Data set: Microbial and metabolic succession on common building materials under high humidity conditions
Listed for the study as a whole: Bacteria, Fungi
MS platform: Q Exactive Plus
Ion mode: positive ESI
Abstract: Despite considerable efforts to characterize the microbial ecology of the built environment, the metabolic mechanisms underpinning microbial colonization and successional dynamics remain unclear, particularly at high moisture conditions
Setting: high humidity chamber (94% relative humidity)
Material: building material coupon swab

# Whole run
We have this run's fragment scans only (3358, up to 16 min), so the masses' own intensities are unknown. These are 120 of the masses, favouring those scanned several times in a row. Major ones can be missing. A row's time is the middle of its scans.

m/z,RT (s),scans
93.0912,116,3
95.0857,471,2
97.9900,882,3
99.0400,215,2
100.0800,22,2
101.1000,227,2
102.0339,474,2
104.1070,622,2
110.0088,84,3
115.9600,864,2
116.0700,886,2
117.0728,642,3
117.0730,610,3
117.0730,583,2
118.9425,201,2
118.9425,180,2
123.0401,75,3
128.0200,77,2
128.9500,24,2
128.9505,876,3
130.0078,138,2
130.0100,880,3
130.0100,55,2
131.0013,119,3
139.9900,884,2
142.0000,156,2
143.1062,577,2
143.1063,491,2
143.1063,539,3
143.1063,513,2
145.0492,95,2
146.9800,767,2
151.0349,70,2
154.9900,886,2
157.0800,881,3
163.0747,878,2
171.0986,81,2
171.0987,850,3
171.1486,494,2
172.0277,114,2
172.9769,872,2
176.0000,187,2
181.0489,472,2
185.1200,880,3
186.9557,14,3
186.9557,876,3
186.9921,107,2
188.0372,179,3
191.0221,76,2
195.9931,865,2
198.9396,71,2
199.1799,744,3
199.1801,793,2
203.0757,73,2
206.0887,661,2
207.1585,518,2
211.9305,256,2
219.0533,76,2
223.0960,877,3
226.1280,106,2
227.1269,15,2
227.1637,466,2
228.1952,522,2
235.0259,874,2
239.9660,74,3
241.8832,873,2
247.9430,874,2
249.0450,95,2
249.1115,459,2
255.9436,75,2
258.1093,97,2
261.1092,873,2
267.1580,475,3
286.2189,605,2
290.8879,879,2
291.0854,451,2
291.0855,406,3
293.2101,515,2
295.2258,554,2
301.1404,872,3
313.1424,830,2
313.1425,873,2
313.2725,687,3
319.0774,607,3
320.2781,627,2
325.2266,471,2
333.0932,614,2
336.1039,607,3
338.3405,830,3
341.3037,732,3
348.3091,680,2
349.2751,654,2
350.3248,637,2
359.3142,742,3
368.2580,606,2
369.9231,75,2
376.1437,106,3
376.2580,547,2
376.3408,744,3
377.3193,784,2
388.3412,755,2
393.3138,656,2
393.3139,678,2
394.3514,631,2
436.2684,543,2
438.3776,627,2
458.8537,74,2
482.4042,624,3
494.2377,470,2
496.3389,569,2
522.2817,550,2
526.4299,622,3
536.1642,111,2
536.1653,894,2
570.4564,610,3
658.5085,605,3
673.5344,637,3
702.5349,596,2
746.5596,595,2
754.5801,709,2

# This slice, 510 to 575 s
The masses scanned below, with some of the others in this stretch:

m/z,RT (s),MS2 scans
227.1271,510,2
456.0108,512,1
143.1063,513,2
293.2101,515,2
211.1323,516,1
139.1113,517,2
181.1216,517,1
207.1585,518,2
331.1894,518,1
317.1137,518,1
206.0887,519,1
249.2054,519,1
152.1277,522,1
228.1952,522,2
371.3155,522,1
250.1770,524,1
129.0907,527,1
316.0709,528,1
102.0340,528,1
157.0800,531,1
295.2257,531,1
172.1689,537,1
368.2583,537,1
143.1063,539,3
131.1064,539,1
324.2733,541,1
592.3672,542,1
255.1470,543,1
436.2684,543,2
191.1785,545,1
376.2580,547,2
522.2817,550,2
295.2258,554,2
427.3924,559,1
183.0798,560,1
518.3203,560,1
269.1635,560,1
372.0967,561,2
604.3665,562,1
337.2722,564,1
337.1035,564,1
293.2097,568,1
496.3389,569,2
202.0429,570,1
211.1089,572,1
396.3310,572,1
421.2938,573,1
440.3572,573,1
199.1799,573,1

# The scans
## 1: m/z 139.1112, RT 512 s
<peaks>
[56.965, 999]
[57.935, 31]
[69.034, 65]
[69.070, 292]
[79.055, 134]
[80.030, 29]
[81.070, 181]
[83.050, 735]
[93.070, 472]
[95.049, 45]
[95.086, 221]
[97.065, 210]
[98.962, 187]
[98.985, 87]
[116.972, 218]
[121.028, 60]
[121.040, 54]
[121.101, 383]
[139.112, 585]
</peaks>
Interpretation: Ion formula C9H15O+; adduct and structure open.
Peaks: 69.034 = C4H5O+ (C5H10 lost); 69.070 = C5H9+ (C4H6O lost); 79.055 = C6H7+ (C3H8O lost); 81.070 = C6H9+ (C3H6O lost); 83.050 = C5H7O+ (C4H8 lost); 93.070 = C7H9+ (C2H6O lost); 95.049 = C6H7O+ (C3H8 lost); 95.086 = C7H11+ (C2H4O lost); 97.065 = C6H9O+ (C3H6 lost); 121.101 = C9H13+ (H2O lost); 139.112 = C9H15O+ precursor

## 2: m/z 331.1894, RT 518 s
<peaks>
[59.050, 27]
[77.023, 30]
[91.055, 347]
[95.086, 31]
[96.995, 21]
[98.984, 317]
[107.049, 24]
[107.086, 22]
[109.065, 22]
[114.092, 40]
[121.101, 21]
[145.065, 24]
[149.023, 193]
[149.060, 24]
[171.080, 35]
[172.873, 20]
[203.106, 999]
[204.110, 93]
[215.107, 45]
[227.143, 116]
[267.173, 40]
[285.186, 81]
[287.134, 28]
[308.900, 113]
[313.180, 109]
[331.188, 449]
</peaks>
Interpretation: Likely 15-Hydroxy-7-oxodehydroabietic acid, CC(C)(O)c1ccc2c(c1)C(=O)CC1C(C)(C(=O)O)CCCC21C (C20H26O4, [M+H]+). Likely class: Prenol lipids.
Peaks: 91.055 = C7H7+; 149.023 = C8H5O3+; 203.106 = C13H15O2+; 215.107 = C14H15O2+; 227.143 = C16H19O+; 267.173 = C19H23O+ (CH2O2 + H2O lost); 285.186 = C19H25O2+ (CH2O2 lost); 313.180 = C20H25O3+ (H2O lost); 331.188 = C20H27O4+ precursor
Structure candidates for C20H26O4 [M+H]+, most likely first: 15-Hydroxy-7-oxodehydroabietic acid, CC(C)(O)c1ccc2c(c1)C(=O)CC1C(C)(C(=O)O)CCCC21C, p=0.71; none of these, p=0.29

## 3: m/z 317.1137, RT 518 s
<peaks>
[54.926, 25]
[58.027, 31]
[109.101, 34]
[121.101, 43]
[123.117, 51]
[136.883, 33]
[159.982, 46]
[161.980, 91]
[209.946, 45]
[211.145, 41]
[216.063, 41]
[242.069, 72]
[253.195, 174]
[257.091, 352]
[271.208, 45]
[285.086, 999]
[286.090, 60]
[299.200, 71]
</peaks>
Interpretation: Best ion formula, uncertain: C16H17N2O5+.
Peaks: 121.101 = C9H13+; 257.091 = C14H13N2O3+ (C2H4O2 lost); 285.086 = C15H13N2O4+ (CH4O lost)

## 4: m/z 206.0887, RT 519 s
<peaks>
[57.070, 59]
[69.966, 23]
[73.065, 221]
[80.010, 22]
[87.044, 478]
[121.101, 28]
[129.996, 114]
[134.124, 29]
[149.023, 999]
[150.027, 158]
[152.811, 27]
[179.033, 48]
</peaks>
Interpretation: Tentatively Monobutyl phthalate, CCCCOC(=O)c1ccccc1C(=O)O (C12H14O4, [M+H-H2O]+). The selected precursor is its M+1 isotope peak.

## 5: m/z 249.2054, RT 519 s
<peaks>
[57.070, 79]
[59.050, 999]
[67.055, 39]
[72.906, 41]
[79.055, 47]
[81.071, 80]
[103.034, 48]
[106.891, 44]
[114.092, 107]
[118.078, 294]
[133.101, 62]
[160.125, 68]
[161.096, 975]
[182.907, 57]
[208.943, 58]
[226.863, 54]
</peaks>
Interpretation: By mass alone: 59.050 C3H7O+, 57.070 C4H9+.

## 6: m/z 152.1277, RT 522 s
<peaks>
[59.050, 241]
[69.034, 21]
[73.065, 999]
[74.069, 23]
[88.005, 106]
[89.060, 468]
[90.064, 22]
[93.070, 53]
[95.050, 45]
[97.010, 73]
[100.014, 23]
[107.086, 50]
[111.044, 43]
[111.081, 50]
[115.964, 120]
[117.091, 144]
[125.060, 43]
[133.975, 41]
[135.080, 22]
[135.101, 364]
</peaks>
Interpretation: Tentatively 2-(2-Ethoxyethoxy)ethanol, CCOCCOCCO or a related isomer (C6H14O3, [M+NH4]+). Likely class: Organooxygen compounds.
Peaks: 59.050 = C3H7O+; 73.065 = C4H9O+; 89.060 = C4H9O2+; 117.091 = C6H13O2+ (H2O + NH3 lost); 135.101 = C6H15O3+ (NH3 lost)
Structure candidates for C6H14O3 [M+NH4]+, most likely first: 2-(2-Ethoxyethoxy)ethanol, CCOCCOCCO, p=0.49; none of these, p=0.51

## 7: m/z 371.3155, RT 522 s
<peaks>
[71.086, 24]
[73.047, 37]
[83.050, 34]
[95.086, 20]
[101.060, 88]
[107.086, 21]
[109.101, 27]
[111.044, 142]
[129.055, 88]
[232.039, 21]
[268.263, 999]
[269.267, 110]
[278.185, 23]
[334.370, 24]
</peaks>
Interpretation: Ion formula C22H43O4+; adduct and structure open. A better scan would help confirm this.

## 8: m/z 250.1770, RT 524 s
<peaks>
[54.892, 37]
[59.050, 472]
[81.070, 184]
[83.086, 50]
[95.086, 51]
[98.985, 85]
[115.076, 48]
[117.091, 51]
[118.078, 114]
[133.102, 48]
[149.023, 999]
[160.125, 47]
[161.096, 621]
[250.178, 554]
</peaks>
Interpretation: Ion formula C13H25NNaO2+; adduct and structure open. This ion alone may not settle the call. Much of the strong signal is not assigned to this ion.

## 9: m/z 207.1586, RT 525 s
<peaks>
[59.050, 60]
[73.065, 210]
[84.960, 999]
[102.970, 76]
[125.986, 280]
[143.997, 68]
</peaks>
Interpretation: C10H23O4+; most likely C10H22O4 as [M+H]+. No structure assigned. Much of the strong signal is not assigned to this ion.

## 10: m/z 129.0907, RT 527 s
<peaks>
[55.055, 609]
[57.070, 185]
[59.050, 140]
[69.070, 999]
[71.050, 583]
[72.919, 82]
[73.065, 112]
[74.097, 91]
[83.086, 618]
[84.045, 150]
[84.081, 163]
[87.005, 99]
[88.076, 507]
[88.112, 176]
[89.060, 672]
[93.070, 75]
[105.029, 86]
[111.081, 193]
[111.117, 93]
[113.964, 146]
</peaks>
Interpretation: Neutral losses: H2O to 111.081, CH2O2 to 83.086, C2H4O2 to 69.070. By mass alone: 89.060 C4H9O2+, 88.076 C4H10NO+, 84.081 C5H10N+, 84.045 C4H6NO+, 83.086 C6H11+, 69.070 C5H9+, 59.050 C3H7O+, 57.070 C4H9+, 55.055 C4H7+. Often a marker: 89.060 (polyethylene glycol unit), 84.081 (lysine or pipecolate immonium), 84.045 (glutamate or glutamine fragment); isomers are possible.

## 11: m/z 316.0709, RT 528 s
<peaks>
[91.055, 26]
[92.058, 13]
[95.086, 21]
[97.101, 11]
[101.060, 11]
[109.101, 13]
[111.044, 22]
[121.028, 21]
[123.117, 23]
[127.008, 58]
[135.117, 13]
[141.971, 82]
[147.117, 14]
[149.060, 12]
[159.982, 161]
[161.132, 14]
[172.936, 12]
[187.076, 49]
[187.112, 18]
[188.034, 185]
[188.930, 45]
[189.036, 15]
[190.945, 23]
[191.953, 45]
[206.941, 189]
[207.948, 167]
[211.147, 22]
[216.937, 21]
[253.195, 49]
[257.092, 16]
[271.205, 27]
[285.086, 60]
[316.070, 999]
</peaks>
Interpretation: By mass alone: 109.101 C8H13+, 97.101 C7H13+, 95.086 C7H11+, 91.055 C7H7+.

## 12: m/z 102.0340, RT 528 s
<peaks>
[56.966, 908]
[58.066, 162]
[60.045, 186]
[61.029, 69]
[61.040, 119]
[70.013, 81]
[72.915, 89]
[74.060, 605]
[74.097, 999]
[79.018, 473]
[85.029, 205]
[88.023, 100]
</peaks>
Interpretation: Unassigned.

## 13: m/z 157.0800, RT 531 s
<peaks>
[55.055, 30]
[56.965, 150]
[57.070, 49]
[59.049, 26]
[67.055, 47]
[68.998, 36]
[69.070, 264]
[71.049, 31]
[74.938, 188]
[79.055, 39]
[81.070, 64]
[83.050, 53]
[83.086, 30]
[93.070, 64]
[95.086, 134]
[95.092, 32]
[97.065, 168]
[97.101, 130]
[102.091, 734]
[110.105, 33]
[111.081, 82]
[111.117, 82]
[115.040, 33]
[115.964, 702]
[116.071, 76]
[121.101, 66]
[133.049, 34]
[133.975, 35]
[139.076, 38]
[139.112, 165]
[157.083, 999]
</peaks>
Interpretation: By mass alone: 121.101 C9H13+, 97.101 C7H13+, 95.086 C7H11+, 93.070 C7H9+, 81.070 C6H9+, 79.055 C6H7+, 69.070 C5H9+, 67.055 C5H7+, 57.070 C4H9+.

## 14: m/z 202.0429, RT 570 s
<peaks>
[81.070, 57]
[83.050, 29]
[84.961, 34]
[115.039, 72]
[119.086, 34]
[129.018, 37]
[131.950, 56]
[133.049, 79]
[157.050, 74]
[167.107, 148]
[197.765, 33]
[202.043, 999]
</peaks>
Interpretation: Not annotated.

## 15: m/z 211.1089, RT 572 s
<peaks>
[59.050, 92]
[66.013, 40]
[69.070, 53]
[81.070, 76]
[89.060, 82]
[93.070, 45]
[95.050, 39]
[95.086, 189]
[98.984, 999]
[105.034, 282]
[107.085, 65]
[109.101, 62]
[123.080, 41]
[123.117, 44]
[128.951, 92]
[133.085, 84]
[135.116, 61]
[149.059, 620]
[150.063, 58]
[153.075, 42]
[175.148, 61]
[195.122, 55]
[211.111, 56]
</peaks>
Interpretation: C8H20O4P+; most likely C8H19O4P as [M+H]+. No structure assigned. Likely class: Organic phosphoric acids and derivatives.
Peaks: 59.050 = C3H7O+; 69.070 = C5H9+; 81.070 = C6H9+; 93.070 = C7H9+; 95.086 = C7H11+; 98.984 = H4O4P+; 107.085 = C8H11+; 109.101 = C8H13+; 123.080 = C8H11O+; 211.111 = C8H20O4P+ precursor
Structure candidates for C8H19O4P [M+H]+, most likely first: Di-n-butyl phosphate, CCCCOP(=O)(O)OCCCC, p=0.17; Octyl dihydrogen phosphate, CCCCCCCCOP(=O)(O)O, p=0.09; 2-Ethylhexyl dihydrogen phosphate, CCCCC(CC)COP(=O)(O)O, p=0.04; none of these, p=0.70

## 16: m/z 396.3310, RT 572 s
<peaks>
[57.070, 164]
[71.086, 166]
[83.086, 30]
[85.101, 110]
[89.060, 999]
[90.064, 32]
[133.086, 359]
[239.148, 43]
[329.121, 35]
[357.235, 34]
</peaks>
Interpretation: Tentatively 2-[2-[2-[2-(2-decoxyethoxy)ethoxy]ethoxy]ethoxy]ethanol, CCCCCCCCCCOCCOCCOCCOCCOCCO or a related isomer (C20H42O6, [M+NH4]+). Likely class: Organooxygen compounds.
Peaks: 57.070 = C4H9+; 71.086 = C5H11+; 85.101 = C6H13+; 89.060 = C4H9O2+; 133.086 = C6H13O3+; 239.148 = C10H23O6+

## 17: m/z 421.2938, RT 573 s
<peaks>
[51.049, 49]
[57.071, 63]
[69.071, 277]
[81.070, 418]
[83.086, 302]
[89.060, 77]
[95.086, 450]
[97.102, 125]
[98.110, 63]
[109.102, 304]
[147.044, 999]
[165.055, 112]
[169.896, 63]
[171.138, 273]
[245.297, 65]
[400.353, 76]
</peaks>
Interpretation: Tentatively O=C(C=Cc1ccc(O)cc1)OC(CCCCCCO)CCCCCCCCCO or a related isomer (C25H40O5, [M+H]+).
Peaks: 57.071 = C4H9+; 69.071 = C5H9+; 81.070 = C6H9+; 83.086 = C6H11+; 95.086 = C7H11+; 97.102 = C7H13+; 109.102 = C8H13+; 147.044 = C9H7O2+; 165.055 = C9H9O3+; 171.138 = C10H19O2+
Structure candidates for C25H40O5 [M+H]+, most likely first: O=C(C=Cc1ccc(O)cc1)OC(CCCCCCO)CCCCCCCCCO, p=0.32; none of these, p=0.68

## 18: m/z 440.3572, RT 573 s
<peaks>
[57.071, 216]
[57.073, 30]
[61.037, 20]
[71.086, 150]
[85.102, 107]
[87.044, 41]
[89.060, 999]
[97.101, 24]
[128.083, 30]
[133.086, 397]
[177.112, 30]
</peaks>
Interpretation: Tentatively CCCCCCCCCCOCCOCCOCCOCCOCCOCCO or a related isomer (C22H46O7, [M+NH4]+). Likely class: Organooxygen compounds.
Peaks: 57.071 = C4H9+; 71.086 = C5H11+; 85.102 = C6H13+; 87.044 = C4H7O2+; 89.060 = C4H9O2+; 133.086 = C6H13O3+

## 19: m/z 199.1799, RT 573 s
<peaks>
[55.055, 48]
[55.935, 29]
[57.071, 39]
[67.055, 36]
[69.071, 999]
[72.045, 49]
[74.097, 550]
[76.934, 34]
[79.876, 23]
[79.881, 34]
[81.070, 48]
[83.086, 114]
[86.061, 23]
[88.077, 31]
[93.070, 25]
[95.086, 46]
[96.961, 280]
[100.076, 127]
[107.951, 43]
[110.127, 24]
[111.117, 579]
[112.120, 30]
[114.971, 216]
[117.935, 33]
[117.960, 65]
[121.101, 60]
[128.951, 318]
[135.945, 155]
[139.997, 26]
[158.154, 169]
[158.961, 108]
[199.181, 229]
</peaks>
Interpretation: Best ion formula, uncertain: C11H23N2O+. This ion alone may not settle the call.
Peaks: 55.055 = C4H7+; 69.071 = C5H9+; 72.045 = C3H6NO+; 74.097 = C4H12N+; 81.070 = C6H9+; 83.086 = C6H11+; 95.086 = C7H11+; 100.076 = C5H10NO+ (C6H13N lost); 111.117 = C8H15+ (C3H8N2O lost); 121.101 = C9H13+; 158.154 = C9H20NO+ (C2H3N lost); 199.181 = C11H23N2O+ precursor

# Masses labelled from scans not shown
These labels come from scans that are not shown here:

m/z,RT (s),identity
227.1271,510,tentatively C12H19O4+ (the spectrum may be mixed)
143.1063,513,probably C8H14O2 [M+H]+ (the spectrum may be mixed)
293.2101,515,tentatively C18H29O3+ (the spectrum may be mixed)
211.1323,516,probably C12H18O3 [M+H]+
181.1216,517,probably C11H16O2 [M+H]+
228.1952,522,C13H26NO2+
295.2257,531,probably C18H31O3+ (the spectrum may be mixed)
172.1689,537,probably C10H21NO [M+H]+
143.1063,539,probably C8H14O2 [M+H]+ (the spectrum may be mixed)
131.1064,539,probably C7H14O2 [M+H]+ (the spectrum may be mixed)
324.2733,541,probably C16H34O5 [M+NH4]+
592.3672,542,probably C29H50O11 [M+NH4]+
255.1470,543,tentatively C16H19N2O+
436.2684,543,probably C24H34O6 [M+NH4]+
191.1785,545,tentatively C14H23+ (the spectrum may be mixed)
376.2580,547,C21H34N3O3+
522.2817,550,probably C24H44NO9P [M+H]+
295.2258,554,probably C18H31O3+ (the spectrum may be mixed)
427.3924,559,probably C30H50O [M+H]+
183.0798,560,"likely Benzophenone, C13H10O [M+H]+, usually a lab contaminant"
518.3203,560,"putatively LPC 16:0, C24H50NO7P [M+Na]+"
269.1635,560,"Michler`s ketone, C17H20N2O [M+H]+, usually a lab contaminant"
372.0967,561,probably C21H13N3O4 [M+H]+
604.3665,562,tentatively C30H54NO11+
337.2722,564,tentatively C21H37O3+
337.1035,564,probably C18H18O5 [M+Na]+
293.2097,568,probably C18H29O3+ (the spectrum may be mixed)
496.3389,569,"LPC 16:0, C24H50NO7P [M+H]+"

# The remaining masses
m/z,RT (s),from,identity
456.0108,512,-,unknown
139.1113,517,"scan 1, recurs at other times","C9H15O+ (perhaps background, or a peak's tail)"
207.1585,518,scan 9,probably C10H22O4 [M+H]+ (the spectrum may be mixed)
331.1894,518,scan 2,"likely 15-Hydroxy-7-oxodehydroabietic acid, C20H26O4 [M+H]+"
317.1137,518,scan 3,tentatively C16H17N2O5+
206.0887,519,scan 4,perhaps an isotope peak of C12H13O3+
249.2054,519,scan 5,unknown
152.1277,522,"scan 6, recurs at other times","tentatively 2-(2-Ethoxyethoxy)ethanol or an isomer, C6H14O3 [M+NH4]+, usually a lab contaminant (perhaps background, or a peak's tail)"
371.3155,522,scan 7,probably C22H43O4+
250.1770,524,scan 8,probably C13H25NNaO2+ (the spectrum may be mixed)
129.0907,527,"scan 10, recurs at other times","unknown (perhaps background, or a peak's tail)"
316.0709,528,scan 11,unknown
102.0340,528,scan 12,unknown
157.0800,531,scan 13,unknown
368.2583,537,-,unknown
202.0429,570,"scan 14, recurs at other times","unknown (perhaps background, or a peak's tail)"
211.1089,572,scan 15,probably C8H19O4P [M+H]+
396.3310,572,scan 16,"tentatively 2-[2-[2-[2-(2-decoxyethoxy)ethoxy]ethoxy]ethoxy]ethanol or an isomer, C20H42O6 [M+NH4]+, usually a lab contaminant"
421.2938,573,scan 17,"tentatively O=C(C=Cc1ccc(O)cc1)OC(CCCCCCO)CCCCCCCCCO or an isomer, C25H40O5 [M+H]+"
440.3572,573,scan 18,"tentatively CCCCCCCCCCOCCOCCOCCOCCOCCOCCO or an isomer, C22H46O7 [M+NH4]+, usually a lab contaminant"
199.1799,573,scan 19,tentatively C11H23N2O+